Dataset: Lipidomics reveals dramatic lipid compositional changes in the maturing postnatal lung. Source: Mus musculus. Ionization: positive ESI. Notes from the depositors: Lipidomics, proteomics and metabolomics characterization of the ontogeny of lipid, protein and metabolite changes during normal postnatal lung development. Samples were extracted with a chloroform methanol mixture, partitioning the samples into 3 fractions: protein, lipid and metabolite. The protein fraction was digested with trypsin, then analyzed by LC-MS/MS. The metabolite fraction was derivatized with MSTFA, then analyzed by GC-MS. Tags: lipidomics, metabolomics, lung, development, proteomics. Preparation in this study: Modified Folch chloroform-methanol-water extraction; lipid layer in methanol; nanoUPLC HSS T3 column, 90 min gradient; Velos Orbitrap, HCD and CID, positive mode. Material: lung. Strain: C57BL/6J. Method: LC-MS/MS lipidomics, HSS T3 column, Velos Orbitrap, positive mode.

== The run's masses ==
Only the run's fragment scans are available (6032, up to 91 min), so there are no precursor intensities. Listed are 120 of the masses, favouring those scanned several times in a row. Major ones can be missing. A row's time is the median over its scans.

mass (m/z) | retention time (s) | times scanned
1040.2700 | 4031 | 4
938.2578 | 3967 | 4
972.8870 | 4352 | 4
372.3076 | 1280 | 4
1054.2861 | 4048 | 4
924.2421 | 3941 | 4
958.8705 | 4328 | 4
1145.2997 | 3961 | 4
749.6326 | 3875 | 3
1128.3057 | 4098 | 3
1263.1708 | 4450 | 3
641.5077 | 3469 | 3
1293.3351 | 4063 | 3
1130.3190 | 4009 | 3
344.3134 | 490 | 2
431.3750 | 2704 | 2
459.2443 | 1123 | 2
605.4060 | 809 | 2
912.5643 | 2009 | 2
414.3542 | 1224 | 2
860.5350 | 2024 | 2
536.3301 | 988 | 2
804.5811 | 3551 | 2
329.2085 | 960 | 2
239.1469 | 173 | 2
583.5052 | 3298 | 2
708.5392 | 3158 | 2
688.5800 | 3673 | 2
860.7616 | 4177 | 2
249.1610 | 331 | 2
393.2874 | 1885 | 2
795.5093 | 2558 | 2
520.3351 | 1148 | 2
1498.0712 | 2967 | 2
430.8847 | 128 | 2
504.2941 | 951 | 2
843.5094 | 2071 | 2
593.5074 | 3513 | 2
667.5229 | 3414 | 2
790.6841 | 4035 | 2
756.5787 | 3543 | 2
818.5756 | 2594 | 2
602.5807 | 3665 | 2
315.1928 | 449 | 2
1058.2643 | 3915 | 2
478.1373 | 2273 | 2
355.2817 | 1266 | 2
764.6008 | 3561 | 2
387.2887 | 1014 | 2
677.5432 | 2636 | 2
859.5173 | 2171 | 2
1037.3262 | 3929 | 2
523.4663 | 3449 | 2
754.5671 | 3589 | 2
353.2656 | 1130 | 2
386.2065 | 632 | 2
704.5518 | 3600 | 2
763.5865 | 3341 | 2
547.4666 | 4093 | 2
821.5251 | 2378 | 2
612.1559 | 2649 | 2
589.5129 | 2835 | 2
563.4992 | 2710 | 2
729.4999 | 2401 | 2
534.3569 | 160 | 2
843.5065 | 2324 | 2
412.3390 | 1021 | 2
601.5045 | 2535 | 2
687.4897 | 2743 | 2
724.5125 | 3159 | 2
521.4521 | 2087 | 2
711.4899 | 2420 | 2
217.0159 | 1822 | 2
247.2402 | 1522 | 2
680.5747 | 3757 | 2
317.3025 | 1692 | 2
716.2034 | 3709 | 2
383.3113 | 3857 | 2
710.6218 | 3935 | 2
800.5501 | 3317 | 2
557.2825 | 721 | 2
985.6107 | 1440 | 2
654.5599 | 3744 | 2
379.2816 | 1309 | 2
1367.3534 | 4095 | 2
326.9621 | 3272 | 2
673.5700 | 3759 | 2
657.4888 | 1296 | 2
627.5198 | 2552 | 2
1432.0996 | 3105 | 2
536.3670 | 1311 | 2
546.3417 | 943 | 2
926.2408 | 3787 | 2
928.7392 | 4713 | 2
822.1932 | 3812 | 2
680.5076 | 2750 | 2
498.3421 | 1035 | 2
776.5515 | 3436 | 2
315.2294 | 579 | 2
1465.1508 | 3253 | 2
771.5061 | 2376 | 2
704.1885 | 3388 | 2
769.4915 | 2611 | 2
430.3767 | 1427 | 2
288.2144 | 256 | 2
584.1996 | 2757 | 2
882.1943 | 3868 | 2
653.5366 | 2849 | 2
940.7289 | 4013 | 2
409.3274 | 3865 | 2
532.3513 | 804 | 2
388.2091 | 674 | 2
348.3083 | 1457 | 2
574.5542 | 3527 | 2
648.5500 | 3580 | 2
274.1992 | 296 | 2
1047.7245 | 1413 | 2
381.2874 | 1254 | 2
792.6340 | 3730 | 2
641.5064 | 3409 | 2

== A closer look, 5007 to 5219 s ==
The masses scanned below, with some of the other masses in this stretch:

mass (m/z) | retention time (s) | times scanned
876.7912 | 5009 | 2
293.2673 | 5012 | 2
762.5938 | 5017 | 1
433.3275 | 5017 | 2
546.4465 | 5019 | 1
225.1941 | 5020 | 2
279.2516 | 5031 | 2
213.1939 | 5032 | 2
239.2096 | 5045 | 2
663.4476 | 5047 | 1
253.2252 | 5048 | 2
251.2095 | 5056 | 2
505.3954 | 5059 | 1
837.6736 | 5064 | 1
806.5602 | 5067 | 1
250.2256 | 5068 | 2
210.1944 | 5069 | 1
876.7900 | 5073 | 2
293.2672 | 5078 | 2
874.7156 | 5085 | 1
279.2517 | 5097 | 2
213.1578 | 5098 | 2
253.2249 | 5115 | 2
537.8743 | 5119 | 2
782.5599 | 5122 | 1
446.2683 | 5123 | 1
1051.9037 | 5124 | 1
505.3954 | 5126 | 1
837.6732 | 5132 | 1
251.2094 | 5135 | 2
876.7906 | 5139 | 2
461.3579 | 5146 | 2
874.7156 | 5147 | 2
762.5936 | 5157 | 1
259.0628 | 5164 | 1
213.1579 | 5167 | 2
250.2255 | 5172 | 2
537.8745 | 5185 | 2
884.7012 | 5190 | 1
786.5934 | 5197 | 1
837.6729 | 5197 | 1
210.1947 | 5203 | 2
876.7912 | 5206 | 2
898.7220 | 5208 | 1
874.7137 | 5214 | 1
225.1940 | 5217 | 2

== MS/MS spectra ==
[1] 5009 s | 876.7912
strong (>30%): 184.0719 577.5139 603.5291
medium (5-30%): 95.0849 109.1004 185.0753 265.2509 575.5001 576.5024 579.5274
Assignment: [M+NH4]+ of TG 52:2, C55H102O6 (rule-based lipid annotation).
Annotated peaks: m/z 95.0849 C7H11+ | m/z 109.1004 C8H13+ | m/z 265.2509 C18H33O+ | m/z 575.5001 C37H67O4+ | m/z 577.5139 C37H69O4+ | m/z 603.5291 C39H71O4+

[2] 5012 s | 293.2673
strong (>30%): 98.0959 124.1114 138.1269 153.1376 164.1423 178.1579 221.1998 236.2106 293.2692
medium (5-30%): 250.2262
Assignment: Likely formula C17H32N4 ([M+H]+, ion C17H33N4+). (p = 0.95).
Annotated peaks: m/z 98.0959 C6H12N+ | m/z 124.1114 C8H14N+ | m/z 138.1269 C9H16N+ | m/z 153.1376 C9H17N2+ | m/z 164.1423 C11H18N+ | m/z 178.1579 C12H20N+ | m/z 221.1998 C14H25N2+ (loss of C3H8N2) | m/z 236.2106 C14H26N3+ (loss of C3H7N) | m/z 250.2262 C15H28N3+ (loss of C2H5N) | m/z 293.2692 C17H33N4+ (precursor)

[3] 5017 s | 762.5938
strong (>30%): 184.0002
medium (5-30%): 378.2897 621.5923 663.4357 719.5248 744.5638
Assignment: Probably PC 34:0, C42H84NO8P, as [M+H]+. (p = 0.73).
Annotated peaks: m/z 184.0002 C3H7NO6P+

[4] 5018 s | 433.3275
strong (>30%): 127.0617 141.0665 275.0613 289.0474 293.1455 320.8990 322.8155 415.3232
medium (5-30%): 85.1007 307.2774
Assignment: Tentative composition C27H45O4+. Some main peaks are unassigned, so the spectrum may be mixed.

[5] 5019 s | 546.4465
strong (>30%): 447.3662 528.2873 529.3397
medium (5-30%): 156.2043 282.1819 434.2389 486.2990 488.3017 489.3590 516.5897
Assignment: Tentative composition C34H60NO4+. Some main peaks are unassigned, so the spectrum may be mixed.

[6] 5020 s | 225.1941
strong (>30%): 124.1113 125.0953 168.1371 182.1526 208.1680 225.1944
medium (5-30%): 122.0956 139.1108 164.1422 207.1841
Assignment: Likely formula C13H24N2O ([M+H]+, ion C13H25N2O+). (p = 0.79).
Annotated peaks: m/z 122.0956 C8H12N+ | m/z 124.1113 C8H14N+ | m/z 125.0953 C8H13O+ | m/z 139.1108 C9H15O+ (loss of C4H10N2) | m/z 164.1422 C11H18N+ (loss of C2H7NO) | m/z 168.1371 C10H18NO+ (loss of C3H7N) | m/z 182.1526 C11H20NO+ (loss of C2H5N) | m/z 207.1841 C13H23N2+ (loss of H2O) | m/z 208.1680 C13H22NO+ (loss of NH3) | m/z 225.1944 C13H25N2O+ (precursor)

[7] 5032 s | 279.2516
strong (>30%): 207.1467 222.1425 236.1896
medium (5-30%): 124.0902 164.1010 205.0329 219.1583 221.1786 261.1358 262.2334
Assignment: Tentative composition C16H31N4+. This scan alone may not settle the call. Some main peaks are unassigned, so the spectrum may be mixed.

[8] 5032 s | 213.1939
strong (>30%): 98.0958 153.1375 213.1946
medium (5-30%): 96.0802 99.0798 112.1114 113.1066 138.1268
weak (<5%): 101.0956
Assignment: Likely formula C12H24N2O ([M+H]+, ion C12H25N2O+). (p = 0.75).
Annotated peaks: m/z 96.0802 C6H10N+ | m/z 98.0958 C6H12N+ | m/z 99.0798 C6H11O+ | m/z 101.0956 C6H13O+ | m/z 112.1114 C7H14N+ | m/z 113.1066 C6H13N2+ | m/z 138.1268 C9H16N+ (loss of C3H9NO) | m/z 153.1375 C9H17N2+ (loss of C3H8O) | m/z 213.1946 C12H25N2O+ (precursor)

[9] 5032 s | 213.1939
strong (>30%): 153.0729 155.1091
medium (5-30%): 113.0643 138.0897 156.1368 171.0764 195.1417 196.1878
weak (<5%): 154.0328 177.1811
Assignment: Tentative composition C12H25N2O+. This scan alone may not settle the call. Some main peaks are unassigned, so the spectrum may be mixed.

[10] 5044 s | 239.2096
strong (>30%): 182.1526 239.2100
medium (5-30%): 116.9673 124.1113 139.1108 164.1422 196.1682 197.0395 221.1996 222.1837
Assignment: Likely formula C14H26N2O ([M+H]+, ion C14H27N2O+). (p = 0.72).
Annotated peaks: m/z 124.1113 C8H14N+ | m/z 139.1108 C9H15O+ | m/z 164.1422 C11H18N+ (loss of C3H9NO) | m/z 182.1526 C11H20NO+ (loss of C3H7N) | m/z 196.1682 C12H22NO+ (loss of C2H5N) | m/z 221.1996 C14H25N2+ (loss of H2O) | m/z 222.1837 C14H24NO+ (loss of NH3) | m/z 239.2100 C14H27N2O+ (precursor)

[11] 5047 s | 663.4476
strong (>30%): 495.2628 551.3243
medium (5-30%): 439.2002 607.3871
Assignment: Putatively Tris(2,4-di-tert-butylphenyl)phosphate (C42H63O4P, [M+H]+): CC(C)(C)c1ccc(OP(=O)(Oc2ccc(C(C)(C)C)cc2C(C)(C)C)Oc2ccc(C(C)(C)C)cc2C(C)(C)C)c(C(C)(C)C)c1. Compound class: Organic acids and derivatives / Organic phosphoric acids and derivatives.
Annotated peaks: m/z 439.2002 C26H32O4P+ | m/z 495.2628 C30H40O4P+ | m/z 551.3243 C34H48O4P+ | m/z 607.3871 C38H56O4P+ (loss of C4H8)

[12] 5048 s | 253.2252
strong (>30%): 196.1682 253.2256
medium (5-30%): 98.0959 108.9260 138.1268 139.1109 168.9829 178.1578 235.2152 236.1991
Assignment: Composition C15H29N2O+; not identified further. (p = 0.99).
Annotated peaks: m/z 98.0959 C6H12N+ | m/z 138.1268 C9H16N+ | m/z 139.1109 C9H15O+ | m/z 178.1578 C12H20N+ (loss of C3H9NO) | m/z 196.1682 C12H22NO+ (loss of C3H7N) | m/z 235.2152 C15H27N2+ (loss of H2O) | m/z 236.1991 C15H26NO+ (loss of NH3) | m/z 253.2256 C15H29N2O+ (precursor)

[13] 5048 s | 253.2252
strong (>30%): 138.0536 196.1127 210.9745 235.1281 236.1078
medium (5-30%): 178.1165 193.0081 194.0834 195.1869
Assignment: Composition C15H29N2O+; not identified further. This scan alone may not settle the call. Some main peaks are unassigned, so the spectrum may be mixed.

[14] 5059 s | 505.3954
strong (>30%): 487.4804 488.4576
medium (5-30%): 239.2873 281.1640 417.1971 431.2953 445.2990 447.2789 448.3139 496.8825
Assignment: Tentative composition C30H53N2O4+. This scan alone may not settle the call. Some main peaks are unassigned, so the spectrum may be mixed.

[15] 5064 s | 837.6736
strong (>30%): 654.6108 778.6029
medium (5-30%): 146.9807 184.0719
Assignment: Probably SM 42:1;O2, C47H95N2O6P, as [M+Na]+. (p = 0.81).
Annotated peaks: m/z 146.9807 C2H5NaO4P+ | m/z 654.6108 C42H81NNaO2+ | m/z 778.6029 C44H86NNaO6P+ (loss of C3H9N)

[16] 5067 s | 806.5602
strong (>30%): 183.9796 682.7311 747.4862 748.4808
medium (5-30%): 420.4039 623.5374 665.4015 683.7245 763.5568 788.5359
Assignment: Tentative composition C44H82NNaO8P+.

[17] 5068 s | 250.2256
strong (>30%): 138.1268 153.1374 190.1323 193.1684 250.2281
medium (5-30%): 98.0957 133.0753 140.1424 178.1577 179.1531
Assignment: Small ions: 153.1374 C9H17N2+, 140.1424 C9H18N+, 138.1268 C9H16N+, 98.0957 C6H12N+. Formula: undetermined. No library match.

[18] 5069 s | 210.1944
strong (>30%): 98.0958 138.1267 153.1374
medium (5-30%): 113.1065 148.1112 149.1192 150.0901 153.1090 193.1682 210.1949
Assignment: Likely formula C12H23N3 ([M+H]+, ion C12H24N3+). (p = 0.85).
Annotated peaks: m/z 98.0958 C6H12N+ | m/z 113.1065 C6H13N2+ (loss of C6H11N) | m/z 138.1267 C9H16N+ (loss of C3H8N2) | m/z 153.1374 C9H17N2+ (loss of C3H7N) | m/z 193.1682 C12H21N2+ (loss of NH3) | m/z 210.1949 C12H24N3+ (precursor)

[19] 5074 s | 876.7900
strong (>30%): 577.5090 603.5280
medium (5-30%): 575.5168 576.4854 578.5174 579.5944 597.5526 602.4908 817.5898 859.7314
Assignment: Composition C55H106NO6+; not identified further. This scan alone may not settle the call.

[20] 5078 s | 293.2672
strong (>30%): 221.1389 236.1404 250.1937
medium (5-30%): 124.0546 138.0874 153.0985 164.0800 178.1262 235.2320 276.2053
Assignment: Composition C17H33N4+; not identified further. This scan alone may not settle the call. Some main peaks are unassigned, so the spectrum may be mixed.

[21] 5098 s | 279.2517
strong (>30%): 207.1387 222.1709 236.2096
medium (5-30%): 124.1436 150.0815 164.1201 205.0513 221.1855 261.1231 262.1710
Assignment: Tentative composition C16H31N4+. This scan alone may not settle the call. Some main peaks are unassigned, so the spectrum may be mixed.

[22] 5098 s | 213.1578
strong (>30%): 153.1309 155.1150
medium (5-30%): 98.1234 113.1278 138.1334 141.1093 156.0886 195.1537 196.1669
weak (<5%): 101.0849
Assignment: Composition C11H21N2O2+; not identified further. This scan alone may not settle the call. Some main peaks are unassigned, so the spectrum may be mixed.

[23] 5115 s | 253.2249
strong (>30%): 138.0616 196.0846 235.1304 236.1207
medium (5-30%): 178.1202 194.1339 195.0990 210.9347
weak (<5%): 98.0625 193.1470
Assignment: Composition C15H29N2O+; not identified further. This scan alone may not settle the call. Some main peaks are unassigned, so the spectrum may be mixed.

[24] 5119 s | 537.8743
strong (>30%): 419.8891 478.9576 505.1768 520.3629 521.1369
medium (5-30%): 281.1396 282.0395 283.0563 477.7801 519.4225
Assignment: Likely inorganic or metal-containing ion. This scan alone may not settle the call. (p = 0.78)

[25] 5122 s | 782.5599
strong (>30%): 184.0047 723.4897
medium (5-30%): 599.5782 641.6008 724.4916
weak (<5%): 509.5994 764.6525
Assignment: Probably PC 34:1, C42H82NO8P, as [M+Na]+. (p = 0.74).
Annotated peaks: m/z 723.4897 C39H73NaO8P+ (loss of C3H9N)

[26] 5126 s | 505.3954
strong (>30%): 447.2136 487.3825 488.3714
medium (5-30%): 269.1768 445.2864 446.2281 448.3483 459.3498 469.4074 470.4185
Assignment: Tentative composition C30H53N2O4+.

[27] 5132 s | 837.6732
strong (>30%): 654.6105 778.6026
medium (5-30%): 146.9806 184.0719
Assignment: Probably SM 42:1;O2, C47H95N2O6P, as [M+Na]+. (p = 0.82).
Annotated peaks: m/z 146.9806 C2H5NaO4P+ | m/z 654.6105 C42H81NNaO2+ | m/z 778.6026 C44H86NNaO6P+ (loss of C3H9N)

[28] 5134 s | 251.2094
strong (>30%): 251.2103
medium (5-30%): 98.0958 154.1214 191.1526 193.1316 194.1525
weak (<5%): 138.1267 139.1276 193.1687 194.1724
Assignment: Formula only (level 4): C15H26N2O, [M+H]+.
Annotated peaks: m/z 98.0958 C6H12N+ | m/z 138.1267 C9H16N+ | m/z 154.1214 C9H16NO+ (loss of C6H11N) | m/z 191.1526 C12H19N2+ (loss of C3H8O) | m/z 193.1316 C11H17N2O+ (loss of C4H10) | m/z 193.1687 C12H21N2+ (loss of C3H6O) | m/z 194.1525 C12H20NO+ (loss of C3H7N) | m/z 251.2103 C15H27N2O+ (precursor)

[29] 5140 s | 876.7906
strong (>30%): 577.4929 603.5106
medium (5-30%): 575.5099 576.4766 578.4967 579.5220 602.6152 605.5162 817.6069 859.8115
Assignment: Tentative composition C55H106NO6+. Some main peaks are unassigned, so the spectrum may be mixed.

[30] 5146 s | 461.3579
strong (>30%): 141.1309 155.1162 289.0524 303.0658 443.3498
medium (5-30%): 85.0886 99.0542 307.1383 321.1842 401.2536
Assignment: Tentative composition C29H49O4+. Some main peaks are unassigned, so the spectrum may be mixed.

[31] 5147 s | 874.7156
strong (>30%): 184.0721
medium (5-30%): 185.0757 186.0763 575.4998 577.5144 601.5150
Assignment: Fragments are those of a phosphatidylcholine. Mass fits PC 42:0, C50H100NO8P, as [M+H]+.
Annotated peaks: m/z 184.0721 C5H15NO4P+ | m/z 577.5144 C37H69O4+

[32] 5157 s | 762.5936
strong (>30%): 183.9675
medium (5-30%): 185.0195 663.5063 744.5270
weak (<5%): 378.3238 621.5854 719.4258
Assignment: Tentative composition C42H85NO8P+. Some main peaks are unassigned, so the spectrum may be mixed.

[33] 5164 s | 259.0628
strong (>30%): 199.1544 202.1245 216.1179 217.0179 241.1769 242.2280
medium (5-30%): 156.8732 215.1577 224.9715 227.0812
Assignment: Losses from the precursor: C3H6 to 217.0179. Formula: undetermined. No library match.

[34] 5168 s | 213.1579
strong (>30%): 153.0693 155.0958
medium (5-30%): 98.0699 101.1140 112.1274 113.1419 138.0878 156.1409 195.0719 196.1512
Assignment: Likely formula C11H20N2O2 ([M+H]+, ion C11H21N2O2+). Some main peaks are unassigned, so the spectrum may be mixed.

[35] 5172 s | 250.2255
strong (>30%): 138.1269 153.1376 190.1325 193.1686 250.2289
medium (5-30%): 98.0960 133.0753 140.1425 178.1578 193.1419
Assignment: Small ions: 153.1376 C9H17N2+, 140.1425 C9H18N+, 138.1269 C9H16N+, 98.0960 C6H12N+. Formula: undetermined. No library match.

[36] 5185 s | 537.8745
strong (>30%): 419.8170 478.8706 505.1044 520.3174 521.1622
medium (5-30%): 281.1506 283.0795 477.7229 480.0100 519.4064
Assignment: Likely inorganic or metal-containing ion. This scan alone may not settle the call. (p = 0.78)

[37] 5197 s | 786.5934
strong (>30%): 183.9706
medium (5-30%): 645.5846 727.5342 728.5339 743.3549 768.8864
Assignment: Tentative composition C44H85NO8P+. Some main peaks are unassigned, so the spectrum may be mixed.

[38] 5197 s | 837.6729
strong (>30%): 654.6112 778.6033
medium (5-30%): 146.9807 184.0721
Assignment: Probably SM 42:1;O2, C47H95N2O6P, as [M+Na]+. (p = 0.82).
Annotated peaks: m/z 146.9807 C2H5NaO4P+ | m/z 654.6112 C42H81NNaO2+ | m/z 778.6033 C44H86NNaO6P+ (loss of C3H9N)

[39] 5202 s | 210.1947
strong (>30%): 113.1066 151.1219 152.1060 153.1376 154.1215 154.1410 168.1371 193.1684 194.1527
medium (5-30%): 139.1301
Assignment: Composition C12H24N3+; not identified further. This scan alone may not settle the call. Some main peaks are unassigned, so the spectrum may be mixed.

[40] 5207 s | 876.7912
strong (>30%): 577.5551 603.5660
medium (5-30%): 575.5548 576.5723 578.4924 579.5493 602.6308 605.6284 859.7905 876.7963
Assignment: Composition C55H106NO6+; not identified further. This scan alone may not settle the call.

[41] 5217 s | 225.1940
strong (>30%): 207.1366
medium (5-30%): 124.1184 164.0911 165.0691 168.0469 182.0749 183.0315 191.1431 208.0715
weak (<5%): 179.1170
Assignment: Tentative composition C13H25N2O+. Some main peaks are unassigned, so the spectrum may be mixed.

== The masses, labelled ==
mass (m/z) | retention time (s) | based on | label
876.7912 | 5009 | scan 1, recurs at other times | TG 52:2, C55H102O6 [M+NH4]+ (perhaps background, or a peak's tail)
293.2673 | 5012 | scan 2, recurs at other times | probably C17H32N4 [M+H]+ (perhaps background, or a peak's tail)
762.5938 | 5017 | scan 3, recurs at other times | likely PC 34:0, C42H84NO8P [M+H]+ (perhaps background, or a peak's tail)
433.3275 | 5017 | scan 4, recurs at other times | tentatively C27H45O4+ (the spectrum may be mixed) (perhaps background, or a peak's tail)
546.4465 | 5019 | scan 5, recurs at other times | tentatively C34H60NO4+ (the spectrum may be mixed) (perhaps background, or a peak's tail)
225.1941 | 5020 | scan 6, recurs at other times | probably C13H24N2O [M+H]+ (perhaps background, or a peak's tail)
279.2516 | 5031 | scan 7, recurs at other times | tentatively C16H31N4+ (the spectrum may be mixed) (perhaps background, or a peak's tail)
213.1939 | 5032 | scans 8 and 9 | probably C12H24N2O [M+H]+
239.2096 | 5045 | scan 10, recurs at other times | probably C14H26N2O [M+H]+ (perhaps background, or a peak's tail)
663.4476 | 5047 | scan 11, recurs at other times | putatively Tris(2,4-di-tert-butylphenyl)phosphate, C42H63O4P [M+H]+, usually a lab contaminant (perhaps background, or a peak's tail)
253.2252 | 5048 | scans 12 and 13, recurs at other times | C15H29N2O+ (perhaps background, or a peak's tail)
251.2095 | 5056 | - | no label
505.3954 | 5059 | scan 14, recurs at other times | tentatively C30H53N2O4+ (the spectrum may be mixed) (perhaps background, or a peak's tail)
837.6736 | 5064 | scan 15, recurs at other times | likely SM 42:1;O2, C47H95N2O6P [M+Na]+ (perhaps background, or a peak's tail)
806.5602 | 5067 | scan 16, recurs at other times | tentatively C44H82NNaO8P+ (perhaps background, or a peak's tail)
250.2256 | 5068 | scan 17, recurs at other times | no label (perhaps background, or a peak's tail)
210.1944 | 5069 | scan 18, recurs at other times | probably C12H23N3 [M+H]+ (perhaps background, or a peak's tail)
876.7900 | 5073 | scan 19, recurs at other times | probably C55H106NO6+ (perhaps background, or a peak's tail)
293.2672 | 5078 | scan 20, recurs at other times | probably C17H33N4+ (the spectrum may be mixed) (perhaps background, or a peak's tail)
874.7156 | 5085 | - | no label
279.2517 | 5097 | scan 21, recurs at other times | tentatively C16H31N4+ (the spectrum may be mixed) (perhaps background, or a peak's tail)
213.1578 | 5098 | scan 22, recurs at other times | probably C11H21N2O2+ (the spectrum may be mixed) (perhaps background, or a peak's tail)
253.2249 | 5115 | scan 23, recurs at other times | probably C15H29N2O+ (the spectrum may be mixed) (perhaps background, or a peak's tail)
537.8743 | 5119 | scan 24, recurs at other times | probably an inorganic or metal-containing ion (perhaps background, or a peak's tail)
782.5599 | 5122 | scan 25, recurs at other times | likely PC 34:1, C42H82NO8P [M+Na]+ (perhaps background, or a peak's tail)
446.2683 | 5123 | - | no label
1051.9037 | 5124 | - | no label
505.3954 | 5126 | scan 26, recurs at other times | tentatively C30H53N2O4+ (perhaps background, or a peak's tail)
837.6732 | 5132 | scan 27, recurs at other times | likely SM 42:1;O2, C47H95N2O6P [M+Na]+ (perhaps background, or a peak's tail)
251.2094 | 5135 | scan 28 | probably C15H26N2O [M+H]+
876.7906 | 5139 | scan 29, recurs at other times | tentatively C55H106NO6+ (the spectrum may be mixed) (perhaps background, or a peak's tail)
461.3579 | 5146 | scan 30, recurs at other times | tentatively C29H49O4+ (the spectrum may be mixed) (perhaps background, or a peak's tail)
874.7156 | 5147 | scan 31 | PC 42:0, C50H100NO8P [M+H]+
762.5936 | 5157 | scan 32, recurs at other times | tentatively C42H85NO8P+ (the spectrum may be mixed) (perhaps background, or a peak's tail)
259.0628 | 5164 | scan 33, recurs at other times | no label (perhaps background, or a peak's tail)
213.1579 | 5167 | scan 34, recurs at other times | probably C11H20N2O2 [M+H]+ (the spectrum may be mixed) (perhaps background, or a peak's tail)
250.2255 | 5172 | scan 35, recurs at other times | no label (perhaps background, or a peak's tail)
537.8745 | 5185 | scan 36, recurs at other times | probably an inorganic or metal-containing ion (perhaps background, or a peak's tail)
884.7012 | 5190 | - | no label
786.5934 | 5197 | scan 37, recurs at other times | tentatively C44H85NO8P+ (the spectrum may be mixed) (perhaps background, or a peak's tail)
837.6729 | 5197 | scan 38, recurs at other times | likely SM 42:1;O2, C47H95N2O6P [M+Na]+ (perhaps background, or a peak's tail)
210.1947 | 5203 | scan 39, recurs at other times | probably C12H24N3+ (the spectrum may be mixed) (perhaps background, or a peak's tail)
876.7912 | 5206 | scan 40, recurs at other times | probably C55H106NO6+ (perhaps background, or a peak's tail)
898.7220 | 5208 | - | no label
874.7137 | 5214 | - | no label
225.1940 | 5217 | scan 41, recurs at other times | tentatively C13H25N2O+ (the spectrum may be mixed) (perhaps background, or a peak's tail)